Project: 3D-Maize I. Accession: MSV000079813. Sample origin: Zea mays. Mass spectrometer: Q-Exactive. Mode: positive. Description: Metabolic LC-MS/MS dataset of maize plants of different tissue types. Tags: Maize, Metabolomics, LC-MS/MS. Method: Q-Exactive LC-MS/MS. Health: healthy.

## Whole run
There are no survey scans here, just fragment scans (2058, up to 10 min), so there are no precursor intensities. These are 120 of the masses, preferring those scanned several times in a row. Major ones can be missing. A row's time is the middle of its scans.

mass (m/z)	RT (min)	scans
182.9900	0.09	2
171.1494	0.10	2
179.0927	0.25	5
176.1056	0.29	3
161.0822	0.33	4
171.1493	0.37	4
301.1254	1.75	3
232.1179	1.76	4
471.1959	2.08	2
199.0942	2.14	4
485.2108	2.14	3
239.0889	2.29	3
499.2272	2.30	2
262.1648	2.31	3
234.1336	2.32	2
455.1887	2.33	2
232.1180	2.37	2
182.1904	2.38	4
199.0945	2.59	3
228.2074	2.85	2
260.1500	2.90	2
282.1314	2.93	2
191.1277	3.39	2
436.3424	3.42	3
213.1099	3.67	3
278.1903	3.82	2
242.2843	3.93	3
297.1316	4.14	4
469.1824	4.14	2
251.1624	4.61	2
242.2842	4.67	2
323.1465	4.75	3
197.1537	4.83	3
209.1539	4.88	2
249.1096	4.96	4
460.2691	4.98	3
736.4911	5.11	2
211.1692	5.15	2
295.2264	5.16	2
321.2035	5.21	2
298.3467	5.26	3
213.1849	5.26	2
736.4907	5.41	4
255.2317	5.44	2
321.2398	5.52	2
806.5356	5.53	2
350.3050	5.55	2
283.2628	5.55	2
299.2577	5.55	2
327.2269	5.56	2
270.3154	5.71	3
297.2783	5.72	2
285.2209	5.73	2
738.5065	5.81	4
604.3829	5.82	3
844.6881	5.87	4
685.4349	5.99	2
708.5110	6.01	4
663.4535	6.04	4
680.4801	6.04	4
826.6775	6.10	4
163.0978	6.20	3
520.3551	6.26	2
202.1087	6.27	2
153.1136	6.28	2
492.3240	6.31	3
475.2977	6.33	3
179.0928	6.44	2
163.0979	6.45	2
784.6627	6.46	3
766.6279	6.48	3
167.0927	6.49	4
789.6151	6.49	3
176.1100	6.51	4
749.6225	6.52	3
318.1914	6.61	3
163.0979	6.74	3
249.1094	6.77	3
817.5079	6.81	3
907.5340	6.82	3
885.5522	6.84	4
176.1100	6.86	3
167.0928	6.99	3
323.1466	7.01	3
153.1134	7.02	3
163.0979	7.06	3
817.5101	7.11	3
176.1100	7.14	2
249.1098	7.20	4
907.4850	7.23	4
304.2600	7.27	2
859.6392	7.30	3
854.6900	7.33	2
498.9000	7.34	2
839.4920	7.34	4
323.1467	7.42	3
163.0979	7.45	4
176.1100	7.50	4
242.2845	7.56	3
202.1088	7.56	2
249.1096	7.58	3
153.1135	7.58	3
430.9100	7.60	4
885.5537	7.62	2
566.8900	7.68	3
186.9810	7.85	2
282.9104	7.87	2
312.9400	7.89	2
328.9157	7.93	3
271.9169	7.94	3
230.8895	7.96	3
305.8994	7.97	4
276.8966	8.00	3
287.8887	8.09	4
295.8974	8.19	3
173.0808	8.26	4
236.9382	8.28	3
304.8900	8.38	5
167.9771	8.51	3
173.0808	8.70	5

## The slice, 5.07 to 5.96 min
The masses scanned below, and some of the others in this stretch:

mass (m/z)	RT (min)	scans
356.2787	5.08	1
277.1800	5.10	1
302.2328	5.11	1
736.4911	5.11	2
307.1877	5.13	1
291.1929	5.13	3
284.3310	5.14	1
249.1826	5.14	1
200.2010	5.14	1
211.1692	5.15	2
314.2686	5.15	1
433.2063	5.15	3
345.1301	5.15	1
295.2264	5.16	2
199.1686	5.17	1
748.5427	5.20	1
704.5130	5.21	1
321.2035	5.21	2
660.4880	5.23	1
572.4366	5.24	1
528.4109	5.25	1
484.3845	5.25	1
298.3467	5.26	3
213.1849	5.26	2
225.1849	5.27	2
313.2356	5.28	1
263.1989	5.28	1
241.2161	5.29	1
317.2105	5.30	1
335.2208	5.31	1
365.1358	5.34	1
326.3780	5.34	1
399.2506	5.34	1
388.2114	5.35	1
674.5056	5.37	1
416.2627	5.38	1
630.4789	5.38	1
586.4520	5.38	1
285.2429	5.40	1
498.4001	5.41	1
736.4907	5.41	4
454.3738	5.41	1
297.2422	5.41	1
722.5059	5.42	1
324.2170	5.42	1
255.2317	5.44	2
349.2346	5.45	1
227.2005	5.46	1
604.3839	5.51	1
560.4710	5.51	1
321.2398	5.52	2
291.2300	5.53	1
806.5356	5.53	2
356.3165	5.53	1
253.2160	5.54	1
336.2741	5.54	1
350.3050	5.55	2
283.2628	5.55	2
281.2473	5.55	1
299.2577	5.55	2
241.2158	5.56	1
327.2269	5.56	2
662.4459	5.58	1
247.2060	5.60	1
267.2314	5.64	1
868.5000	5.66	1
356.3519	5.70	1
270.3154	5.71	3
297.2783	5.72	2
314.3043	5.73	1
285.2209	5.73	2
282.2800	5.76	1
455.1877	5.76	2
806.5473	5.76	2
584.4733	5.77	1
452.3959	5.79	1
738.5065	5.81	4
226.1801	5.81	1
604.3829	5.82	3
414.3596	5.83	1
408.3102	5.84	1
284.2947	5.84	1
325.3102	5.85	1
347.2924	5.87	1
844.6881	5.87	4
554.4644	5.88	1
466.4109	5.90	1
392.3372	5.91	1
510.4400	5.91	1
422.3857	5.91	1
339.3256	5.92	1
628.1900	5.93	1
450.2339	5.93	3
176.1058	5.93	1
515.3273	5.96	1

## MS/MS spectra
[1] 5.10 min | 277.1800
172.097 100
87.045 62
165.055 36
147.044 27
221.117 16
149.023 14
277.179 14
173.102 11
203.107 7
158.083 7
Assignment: Ion formula probably C17H25O3+. A better scan would help confirm this.
Peaks: m/z 277.179 C17H25O3+ (precursor) | m/z 221.117 C13H17O3+ | m/z 203.107 C13H15O2+ | m/z 165.055 C9H9O3+ | m/z 149.023 C8H5O3+ | m/z 147.044 C9H7O2+ | m/z 87.045 C4H7O2+

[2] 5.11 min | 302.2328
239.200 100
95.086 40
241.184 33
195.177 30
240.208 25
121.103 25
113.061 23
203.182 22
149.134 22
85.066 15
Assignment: Ion formula probably C16H32NO4+.
Peaks: m/z 239.200 C15H27O2+ | m/z 95.086 C7H11+ | m/z 85.066 C5H9O+
Structure candidates for C16H28O4 [M+NH4]+, most likely first: Juvenile hormone III diol, COC(=O)C=C(C)CCC=C(C)CCC(O)C(C)(C)O 10% | 2,3-dihexylbut-2-enedioic acid, CCCCCCC(C(=O)O)=C(CCCCCC)C(=O)O 3% | other 87%

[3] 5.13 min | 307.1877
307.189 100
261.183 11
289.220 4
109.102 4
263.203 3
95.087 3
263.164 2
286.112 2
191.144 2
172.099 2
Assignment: Ion formula probably C16H28NaO4+. A better scan would help confirm this.

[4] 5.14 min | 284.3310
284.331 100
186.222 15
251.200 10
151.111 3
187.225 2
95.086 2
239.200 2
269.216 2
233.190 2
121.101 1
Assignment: Ion formula probably C19H42N+.

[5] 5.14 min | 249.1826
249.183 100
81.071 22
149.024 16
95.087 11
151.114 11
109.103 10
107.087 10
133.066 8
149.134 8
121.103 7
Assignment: Ion formula C14H26NaO2+; adduct and structure open. This ion alone may not settle the call.

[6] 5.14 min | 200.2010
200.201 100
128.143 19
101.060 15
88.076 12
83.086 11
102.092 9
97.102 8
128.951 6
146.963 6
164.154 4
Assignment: C12H26NO+; most likely C12H25NO as [M+H]+. No structure assigned.
Peaks: m/z 200.201 C12H26NO+ (precursor) | m/z 128.143 C8H18N+ | m/z 102.092 C5H12NO+ | m/z 97.102 C7H13+ | m/z 88.076 C4H10NO+ | m/z 83.086 C6H11+
Structure candidates for C12H25NO [M+H]+, most likely first: Dodecanamide, CCCCCCCCCCCC(N)=O 14% | other 86%

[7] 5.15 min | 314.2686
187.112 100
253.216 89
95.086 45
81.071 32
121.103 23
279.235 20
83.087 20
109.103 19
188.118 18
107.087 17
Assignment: Ion formula probably C18H36NO3+. This spectrum alone may not be enough to confirm it.

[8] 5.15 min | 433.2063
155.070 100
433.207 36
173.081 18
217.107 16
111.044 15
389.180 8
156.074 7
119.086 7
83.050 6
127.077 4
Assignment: Tentatively 1,4,7,14,17,20-hexaoxacyclohexacosane-8,13,21,26-tetrone, O=C1CCCCC(=O)OCCOCCOC(=O)CCCCC(=O)OCCOCCO1 (C20H32O10, [M+H]+). Likely class: Carboxylic acids and derivatives.
Peaks: m/z 433.207 C20H33O10+ (precursor) | m/z 217.107 C10H17O5+ | m/z 173.081 C8H13O4+ | m/z 155.070 C8H11O3+ | m/z 119.086 C9H11+ | m/z 111.044 C6H7O2+ | m/z 83.050 C5H7O+
Structure candidates for C20H32O10 [M+H]+, most likely first: 1,4,7,14,17,20-hexaoxacyclohexacosane-8,13,21,26-tetrone, O=C1CCCCC(=O)OCCOCCOC(=O)CCCCC(=O)OCCOCCO1 66% | other 34%

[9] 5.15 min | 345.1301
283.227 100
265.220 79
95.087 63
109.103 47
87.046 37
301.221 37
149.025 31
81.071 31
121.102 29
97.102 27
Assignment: Fragments with one fitting formula: 121.102 C9H13+. No confident formula. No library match.

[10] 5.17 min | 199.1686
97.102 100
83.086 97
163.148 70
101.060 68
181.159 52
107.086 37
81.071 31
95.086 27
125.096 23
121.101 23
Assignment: C12H23O2+; most likely C12H22O2 as [M+H]+. No structure assigned.
Peaks: m/z 181.159 C12H21O+ | m/z 163.148 C12H19+ | m/z 125.096 C8H13O+ | m/z 121.101 C9H13+ | m/z 107.086 C8H11+ | m/z 101.060 C5H9O2+ | m/z 97.102 C7H13+ | m/z 95.086 C7H11+ | m/z 83.086 C6H11+ | m/z 81.071 C6H9+

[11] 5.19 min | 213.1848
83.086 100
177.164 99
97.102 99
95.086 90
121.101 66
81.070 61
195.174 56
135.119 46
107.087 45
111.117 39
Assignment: Tentatively delta-Tridecalactone, CCCCCCCCC1CCCC(=O)O1 or a related isomer (C13H24O2, [M+H]+). Likely class: Lactones.
Peaks: m/z 195.174 C13H23O+ | m/z 177.164 C13H21+ | m/z 111.117 C8H15+ | m/z 97.102 C7H13+ | m/z 95.086 C7H11+ | m/z 83.086 C6H11+ | m/z 81.070 C6H9+

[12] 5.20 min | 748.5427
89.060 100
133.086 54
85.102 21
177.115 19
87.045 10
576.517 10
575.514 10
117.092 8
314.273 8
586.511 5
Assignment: Tentatively CCCCCCCCCCOCCOCCOCCOCCOCCOCCOCCOCCOCCOCCOCCOCCOCCO or a related isomer (C36H74O14, [M+NH4]+). Likely class: Organooxygen compounds. A better scan would help confirm this.
Peaks: m/z 177.115 C11H15NO+• | m/z 133.086 C6H13O3+ | m/z 117.092 C6H13O2+ | m/z 89.060 C4H9O2+ | m/z 85.102 C6H13+

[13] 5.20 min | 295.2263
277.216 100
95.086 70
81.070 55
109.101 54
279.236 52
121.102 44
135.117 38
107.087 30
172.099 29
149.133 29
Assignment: Ion formula C18H31O3+; adduct and structure open.

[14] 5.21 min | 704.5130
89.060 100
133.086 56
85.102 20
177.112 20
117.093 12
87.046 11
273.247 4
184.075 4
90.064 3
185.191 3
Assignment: Tentatively CCCCCCCCCCOCCOCCOCCOCCOCCOCCOCCOCCOCCOCCOCCOCCO or a related isomer (C34H70O13, [M+NH4]+). Likely class: Organooxygen compounds.
Peaks: m/z 177.112 C8H17O4+ | m/z 133.086 C6H13O3+ | m/z 89.060 C4H9O2+ | m/z 85.102 C6H13+

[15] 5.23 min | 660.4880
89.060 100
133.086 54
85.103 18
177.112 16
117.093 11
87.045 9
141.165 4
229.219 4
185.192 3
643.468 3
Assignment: Tentatively CCCCCCCCCCOCCOCCOCCOCCOCCOCCOCCOCCOCCOCCOCCO or a related isomer (C32H66O12, [M+NH4]+). Likely class: Organooxygen compounds.
Peaks: m/z 177.112 C8H17O4+ | m/z 133.086 C6H13O3+ | m/z 89.060 C4H9O2+ | m/z 87.045 C4H7O2+

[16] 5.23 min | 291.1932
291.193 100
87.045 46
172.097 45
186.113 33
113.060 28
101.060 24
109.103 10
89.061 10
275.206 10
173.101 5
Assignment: Fragments with one fitting formula: 172.097 C8H14NO3+, 113.060 C6H9O2+, 101.060 C5H9O2+, 87.045 C4H7O2+. No confident formula. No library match.

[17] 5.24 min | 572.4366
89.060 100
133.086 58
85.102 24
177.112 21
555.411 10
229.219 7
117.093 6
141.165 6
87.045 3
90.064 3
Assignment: Tentatively CCCCCCCCCCOCCOCCOCCOCCOCCOCCOCCOCCOCCO or a related isomer (C28H58O10, [M+NH4]+). Likely class: Organooxygen compounds.
Peaks: m/z 555.411 C28H59O10+ | m/z 177.112 C8H17O4+ | m/z 133.086 C6H13O3+ | m/z 89.060 C4H9O2+ | m/z 85.102 C6H13+

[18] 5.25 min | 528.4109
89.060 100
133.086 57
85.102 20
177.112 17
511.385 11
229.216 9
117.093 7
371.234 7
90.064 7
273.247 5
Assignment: Tentatively CCCCCCCCCCOCCOCCOCCOCCOCCOCCOCCOCCO or a related isomer (C26H54O9, [M+NH4]+). Likely class: Organooxygen compounds.
Peaks: m/z 511.385 C26H55O9+ | m/z 177.112 C8H17O4+ | m/z 133.086 C6H13O3+ | m/z 89.060 C4H9O2+ | m/z 85.102 C6H13+

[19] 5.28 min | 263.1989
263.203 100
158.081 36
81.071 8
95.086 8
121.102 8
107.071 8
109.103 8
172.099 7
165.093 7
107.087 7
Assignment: Fragments with one fitting formula: 107.071 C4H11O3+, 95.086 C7H11+, 81.071 C6H9+. No confident formula. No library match.

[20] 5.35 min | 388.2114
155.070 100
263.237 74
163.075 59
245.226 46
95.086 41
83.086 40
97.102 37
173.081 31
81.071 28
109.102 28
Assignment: Fragments with one fitting formula: 109.102 C8H13+, 97.102 C7H13+, 95.086 C7H11+, 83.086 C6H11+. No confident formula. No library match.

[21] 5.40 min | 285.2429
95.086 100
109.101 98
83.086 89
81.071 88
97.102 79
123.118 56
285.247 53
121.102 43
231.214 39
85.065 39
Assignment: Candidate ion formulas, none certain: C17H33O3+ 0.71. Under C17H33O3+: fragments: 121.102 C9H13+, 109.101 C8H13+, 97.102 C7H13+, 95.086 C7H11+, 85.065 C5H9O+, 83.086 C6H11+. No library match.

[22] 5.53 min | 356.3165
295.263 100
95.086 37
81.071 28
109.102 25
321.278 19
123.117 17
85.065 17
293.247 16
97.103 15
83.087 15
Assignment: Ion formula C21H42NO3+; adduct and structure open.

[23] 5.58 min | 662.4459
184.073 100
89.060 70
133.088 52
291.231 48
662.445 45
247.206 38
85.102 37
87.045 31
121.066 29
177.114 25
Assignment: Fragments with one fitting formula: 89.060 C4H9O2+, 85.102 C6H13+. No confident formula. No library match.

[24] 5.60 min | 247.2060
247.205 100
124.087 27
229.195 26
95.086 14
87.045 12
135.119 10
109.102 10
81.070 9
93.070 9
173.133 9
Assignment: Ion formula probably C17H27O+. A better scan would help confirm this.
Peaks: m/z 247.205 C17H27O+ (precursor) | m/z 229.195 C17H25+ | m/z 173.133 C13H17+ | m/z 109.102 C8H13+ | m/z 95.086 C7H11+ | m/z 93.070 C7H9+ | m/z 81.070 C6H9+
Structure candidates for C17H26O [M+H]+, most likely first: CC(=O)CC1(C)C2CC3(CC=C2C)C(C)CCC13 10% | other 90%

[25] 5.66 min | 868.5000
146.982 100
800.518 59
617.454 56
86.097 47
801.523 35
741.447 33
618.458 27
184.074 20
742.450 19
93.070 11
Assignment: Fragments with one fitting formula: 93.070 C7H9+, 86.097 C5H12N+. No confident formula. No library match.

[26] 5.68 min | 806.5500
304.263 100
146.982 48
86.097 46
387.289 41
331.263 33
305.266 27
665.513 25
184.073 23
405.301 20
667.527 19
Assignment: Fragments with one fitting formula: 86.097 C5H12N+. No confident formula. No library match.

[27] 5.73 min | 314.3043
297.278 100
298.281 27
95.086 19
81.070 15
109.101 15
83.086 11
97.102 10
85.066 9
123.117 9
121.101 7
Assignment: Ion formula C19H40NO2+; adduct and structure open.

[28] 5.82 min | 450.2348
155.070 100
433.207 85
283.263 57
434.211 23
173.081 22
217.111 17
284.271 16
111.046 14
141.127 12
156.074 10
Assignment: Ion formula probably C20H36NO10+. A better scan would help confirm this.

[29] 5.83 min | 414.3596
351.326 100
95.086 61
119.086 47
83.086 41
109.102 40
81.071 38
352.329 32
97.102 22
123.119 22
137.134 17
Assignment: C24H48NO4+; most likely C24H44O4 as [M+NH4]+. No structure assigned.
Peaks: m/z 351.326 C23H43O2+ | m/z 119.086 C9H11+ | m/z 109.102 C8H13+ | m/z 97.102 C7H13+ | m/z 95.086 C7H11+ | m/z 83.086 C6H11+ | m/z 81.071 C6H9+

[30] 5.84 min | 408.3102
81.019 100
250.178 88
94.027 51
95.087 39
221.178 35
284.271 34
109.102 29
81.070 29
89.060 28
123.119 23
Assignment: Ion formula probably C24H42NO4+.
Peaks: m/z 221.178 C14H23NO+• | m/z 109.102 C8H13+ | m/z 81.070 C6H9+

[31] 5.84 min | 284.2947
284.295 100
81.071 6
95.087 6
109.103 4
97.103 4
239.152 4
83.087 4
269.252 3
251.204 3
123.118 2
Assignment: Ion formula C18H38NO+; adduct and structure open.

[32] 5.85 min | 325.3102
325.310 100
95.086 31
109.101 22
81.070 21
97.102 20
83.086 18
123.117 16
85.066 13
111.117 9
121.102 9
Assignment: C21H41O2+; most likely C21H40O2 as [M+H]+. No structure assigned.
Peaks: m/z 325.310 C21H41O2+ (precursor) | m/z 123.117 C9H15+ | m/z 121.102 C9H13+ | m/z 111.117 C8H15+ | m/z 109.101 C8H13+ | m/z 97.102 C7H13+ | m/z 95.086 C7H11+ | m/z 83.086 C6H11+ | m/z 81.070 C6H9+

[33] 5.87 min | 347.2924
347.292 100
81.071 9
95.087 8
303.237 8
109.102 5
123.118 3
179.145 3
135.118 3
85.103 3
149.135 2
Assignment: Appears at about the same time as scan 32, and together they fit one molecule, C21H40O2, as [M+H]+ there and [M+Na]+ here. So this ion is probably C21H40NaO2+.

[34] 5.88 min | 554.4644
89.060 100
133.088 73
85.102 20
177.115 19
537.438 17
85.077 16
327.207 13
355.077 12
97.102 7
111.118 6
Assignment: Ion formula probably C29H64NO8+. A better scan would help confirm this.
Peaks: m/z 537.438 C29H61O8+ | m/z 111.118 C8H15+ | m/z 97.102 C7H13+ | m/z 85.102 C6H13+
Structure candidates for C29H60O8 [M+NH4]+, most likely first: CCCCCCCCCCCCCCCOCCOCCOCCOCCOCCOCCOCCO 26% | CC(C)CCCC(C)CCCC(C)CCOCCOCCOCCOCCOCCOCCOCCO 3% | other 71%

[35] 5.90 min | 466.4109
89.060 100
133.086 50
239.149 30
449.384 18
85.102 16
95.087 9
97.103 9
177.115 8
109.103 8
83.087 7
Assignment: Tentatively CCCCCCCCCCCCCCCOCCOCCOCCOCCOCCO or a related isomer (C25H52O6, [M+NH4]+). Likely class: Organooxygen compounds.
Peaks: m/z 449.384 C25H53O6+ | m/z 239.149 C10H23O6+ | m/z 95.087 C7H11+ | m/z 85.102 C6H13+

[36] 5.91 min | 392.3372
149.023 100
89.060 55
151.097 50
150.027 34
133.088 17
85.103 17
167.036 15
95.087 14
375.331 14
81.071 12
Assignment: Fragments with one fitting formula: 149.023 C8H5O3+, 89.060 C4H9O2+. No confident formula. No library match.

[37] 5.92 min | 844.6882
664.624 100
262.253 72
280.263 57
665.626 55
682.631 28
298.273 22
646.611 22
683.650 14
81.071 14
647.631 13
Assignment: Ion formula C48H94NO10+; adduct and structure open.

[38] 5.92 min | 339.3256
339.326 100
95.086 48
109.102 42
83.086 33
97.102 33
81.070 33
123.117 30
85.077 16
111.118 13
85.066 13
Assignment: C22H43O2+; most likely C22H42O2 as [M+H]+. No structure assigned.
Peaks: m/z 339.326 C22H43O2+ (precursor) | m/z 123.117 C9H15+ | m/z 109.102 C8H13+ | m/z 97.102 C7H13+ | m/z 95.086 C7H11+ | m/z 83.086 C6H11+ | m/z 81.070 C6H9+

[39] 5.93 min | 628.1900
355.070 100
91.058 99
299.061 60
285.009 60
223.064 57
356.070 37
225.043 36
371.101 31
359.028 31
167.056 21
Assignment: Reads as siloxane background ion.

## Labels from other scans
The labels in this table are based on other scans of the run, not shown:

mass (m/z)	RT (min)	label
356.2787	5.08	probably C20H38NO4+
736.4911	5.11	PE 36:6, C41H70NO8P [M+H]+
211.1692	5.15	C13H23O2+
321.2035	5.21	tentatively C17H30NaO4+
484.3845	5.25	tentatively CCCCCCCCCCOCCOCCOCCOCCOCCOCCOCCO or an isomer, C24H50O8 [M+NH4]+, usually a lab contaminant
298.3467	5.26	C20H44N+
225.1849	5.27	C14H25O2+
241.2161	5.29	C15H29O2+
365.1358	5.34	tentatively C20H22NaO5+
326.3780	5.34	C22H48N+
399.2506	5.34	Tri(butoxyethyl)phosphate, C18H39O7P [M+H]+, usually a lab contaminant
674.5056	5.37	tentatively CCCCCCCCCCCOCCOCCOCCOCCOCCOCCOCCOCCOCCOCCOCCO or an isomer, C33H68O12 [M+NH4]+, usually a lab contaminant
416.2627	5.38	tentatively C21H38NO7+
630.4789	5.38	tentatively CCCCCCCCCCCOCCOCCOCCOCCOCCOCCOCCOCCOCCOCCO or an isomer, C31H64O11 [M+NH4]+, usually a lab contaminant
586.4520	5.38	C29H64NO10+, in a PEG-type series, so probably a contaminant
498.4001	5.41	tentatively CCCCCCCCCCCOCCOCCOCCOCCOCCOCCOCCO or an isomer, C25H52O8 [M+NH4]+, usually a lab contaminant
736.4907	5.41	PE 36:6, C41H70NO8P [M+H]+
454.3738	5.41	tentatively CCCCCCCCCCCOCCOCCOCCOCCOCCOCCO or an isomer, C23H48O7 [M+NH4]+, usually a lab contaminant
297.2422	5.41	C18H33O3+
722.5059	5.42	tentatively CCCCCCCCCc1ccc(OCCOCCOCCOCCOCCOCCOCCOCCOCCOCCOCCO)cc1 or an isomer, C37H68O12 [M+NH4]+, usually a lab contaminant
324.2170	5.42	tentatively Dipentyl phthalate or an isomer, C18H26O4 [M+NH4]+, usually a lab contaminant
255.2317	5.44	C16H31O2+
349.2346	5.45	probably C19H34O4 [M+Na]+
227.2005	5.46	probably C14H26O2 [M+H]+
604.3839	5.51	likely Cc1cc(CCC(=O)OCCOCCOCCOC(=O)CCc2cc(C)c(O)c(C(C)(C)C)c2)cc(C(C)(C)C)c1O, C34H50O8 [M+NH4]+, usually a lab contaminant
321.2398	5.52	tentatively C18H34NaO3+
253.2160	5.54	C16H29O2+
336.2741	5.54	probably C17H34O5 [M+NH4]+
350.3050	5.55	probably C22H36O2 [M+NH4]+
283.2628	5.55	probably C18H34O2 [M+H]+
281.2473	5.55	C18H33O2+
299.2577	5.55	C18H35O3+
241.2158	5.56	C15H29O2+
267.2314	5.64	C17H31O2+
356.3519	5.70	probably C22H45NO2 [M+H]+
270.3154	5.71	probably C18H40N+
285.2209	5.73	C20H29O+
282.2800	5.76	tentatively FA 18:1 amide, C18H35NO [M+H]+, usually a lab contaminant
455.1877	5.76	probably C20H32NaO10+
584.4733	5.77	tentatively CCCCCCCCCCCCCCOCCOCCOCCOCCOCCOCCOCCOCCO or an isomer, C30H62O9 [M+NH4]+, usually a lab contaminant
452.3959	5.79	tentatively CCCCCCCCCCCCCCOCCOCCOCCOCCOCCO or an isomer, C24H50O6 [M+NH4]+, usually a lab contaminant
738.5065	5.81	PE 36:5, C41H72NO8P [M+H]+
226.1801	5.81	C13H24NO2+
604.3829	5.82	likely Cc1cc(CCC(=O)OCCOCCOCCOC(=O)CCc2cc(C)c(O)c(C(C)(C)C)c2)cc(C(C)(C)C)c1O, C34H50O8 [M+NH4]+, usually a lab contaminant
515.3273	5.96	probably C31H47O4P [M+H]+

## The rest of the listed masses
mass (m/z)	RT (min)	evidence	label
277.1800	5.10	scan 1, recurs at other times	tentatively C17H25O3+ (perhaps background, or a peak's tail)
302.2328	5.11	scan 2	tentatively C16H32NO4+
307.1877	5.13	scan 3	tentatively C16H28NaO4+
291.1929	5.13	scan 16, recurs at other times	no label (perhaps background, or a peak's tail)
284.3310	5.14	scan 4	tentatively C19H42N+
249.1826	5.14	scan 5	probably C14H26NaO2+
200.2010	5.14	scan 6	probably C12H25NO [M+H]+
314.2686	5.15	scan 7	tentatively C18H36NO3+
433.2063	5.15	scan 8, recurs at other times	tentatively 1,4,7,14,17,20-hexaoxacyclohexacosane-8,13,21,26-tetrone, C20H32O10 [M+H]+, usually a lab contaminant (perhaps background, or a peak's tail)
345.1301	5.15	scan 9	no label
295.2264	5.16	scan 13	probably C18H31O3+
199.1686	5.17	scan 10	probably C12H22O2 [M+H]+
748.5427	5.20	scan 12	tentatively CCCCCCCCCCOCCOCCOCCOCCOCCOCCOCCOCCOCCOCCOCCOCCOCCO or an isomer, C36H74O14 [M+NH4]+, usually a lab contaminant
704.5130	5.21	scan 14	tentatively CCCCCCCCCCOCCOCCOCCOCCOCCOCCOCCOCCOCCOCCOCCOCCO or an isomer, C34H70O13 [M+NH4]+, usually a lab contaminant
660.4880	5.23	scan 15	tentatively CCCCCCCCCCOCCOCCOCCOCCOCCOCCOCCOCCOCCOCCOCCO or an isomer, C32H66O12 [M+NH4]+, usually a lab contaminant
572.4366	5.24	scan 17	tentatively CCCCCCCCCCOCCOCCOCCOCCOCCOCCOCCOCCOCCO or an isomer, C28H58O10 [M+NH4]+, usually a lab contaminant
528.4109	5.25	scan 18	tentatively CCCCCCCCCCOCCOCCOCCOCCOCCOCCOCCOCCO or an isomer, C26H54O9 [M+NH4]+, usually a lab contaminant
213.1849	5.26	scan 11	tentatively delta-Tridecalactone or an isomer, C13H24O2 [M+H]+
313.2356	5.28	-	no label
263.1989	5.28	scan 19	no label
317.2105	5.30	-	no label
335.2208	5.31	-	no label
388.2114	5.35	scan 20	no label
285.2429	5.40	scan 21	no label
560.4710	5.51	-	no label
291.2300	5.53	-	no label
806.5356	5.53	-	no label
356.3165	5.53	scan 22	probably C21H42NO3+
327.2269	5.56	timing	probably [M+2Na-H]+ of the molecule that gives 283.2628 (C18H34O2)
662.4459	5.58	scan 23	no label
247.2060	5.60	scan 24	tentatively C17H27O+
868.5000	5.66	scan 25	no label
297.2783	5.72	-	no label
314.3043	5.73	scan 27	probably C19H40NO2+
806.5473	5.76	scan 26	no label
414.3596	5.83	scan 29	probably C24H44O4 [M+NH4]+
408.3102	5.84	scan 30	tentatively C24H42NO4+
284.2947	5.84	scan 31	probably C18H38NO+
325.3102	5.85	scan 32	probably C21H40O2 [M+H]+
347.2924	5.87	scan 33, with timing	probably [M+Na]+ of the molecule that gives 325.3102 (C21H40O2)
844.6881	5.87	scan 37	probably C48H94NO10+
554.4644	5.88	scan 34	tentatively C29H64NO8+
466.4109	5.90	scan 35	tentatively CCCCCCCCCCCCCCCOCCOCCOCCOCCOCCO or an isomer, C25H52O6 [M+NH4]+, usually a lab contaminant
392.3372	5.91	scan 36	no label
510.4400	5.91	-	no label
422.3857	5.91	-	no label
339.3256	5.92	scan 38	probably C22H42O2 [M+H]+
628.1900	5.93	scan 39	probably a siloxane background ion
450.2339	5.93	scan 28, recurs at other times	tentatively C20H36NO10+ (perhaps background, or a peak's tail)
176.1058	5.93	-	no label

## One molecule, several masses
- At 5.55 min, 2 masses probably come from one molecule, C18H34O2: 283.2628 [M+H]+ and 327.2269 [M+2Na-H]+.
- At 5.85 min, 2 masses probably come from one molecule, C21H40O2: 325.3102 [M+H]+ and 347.2924 [M+Na]+.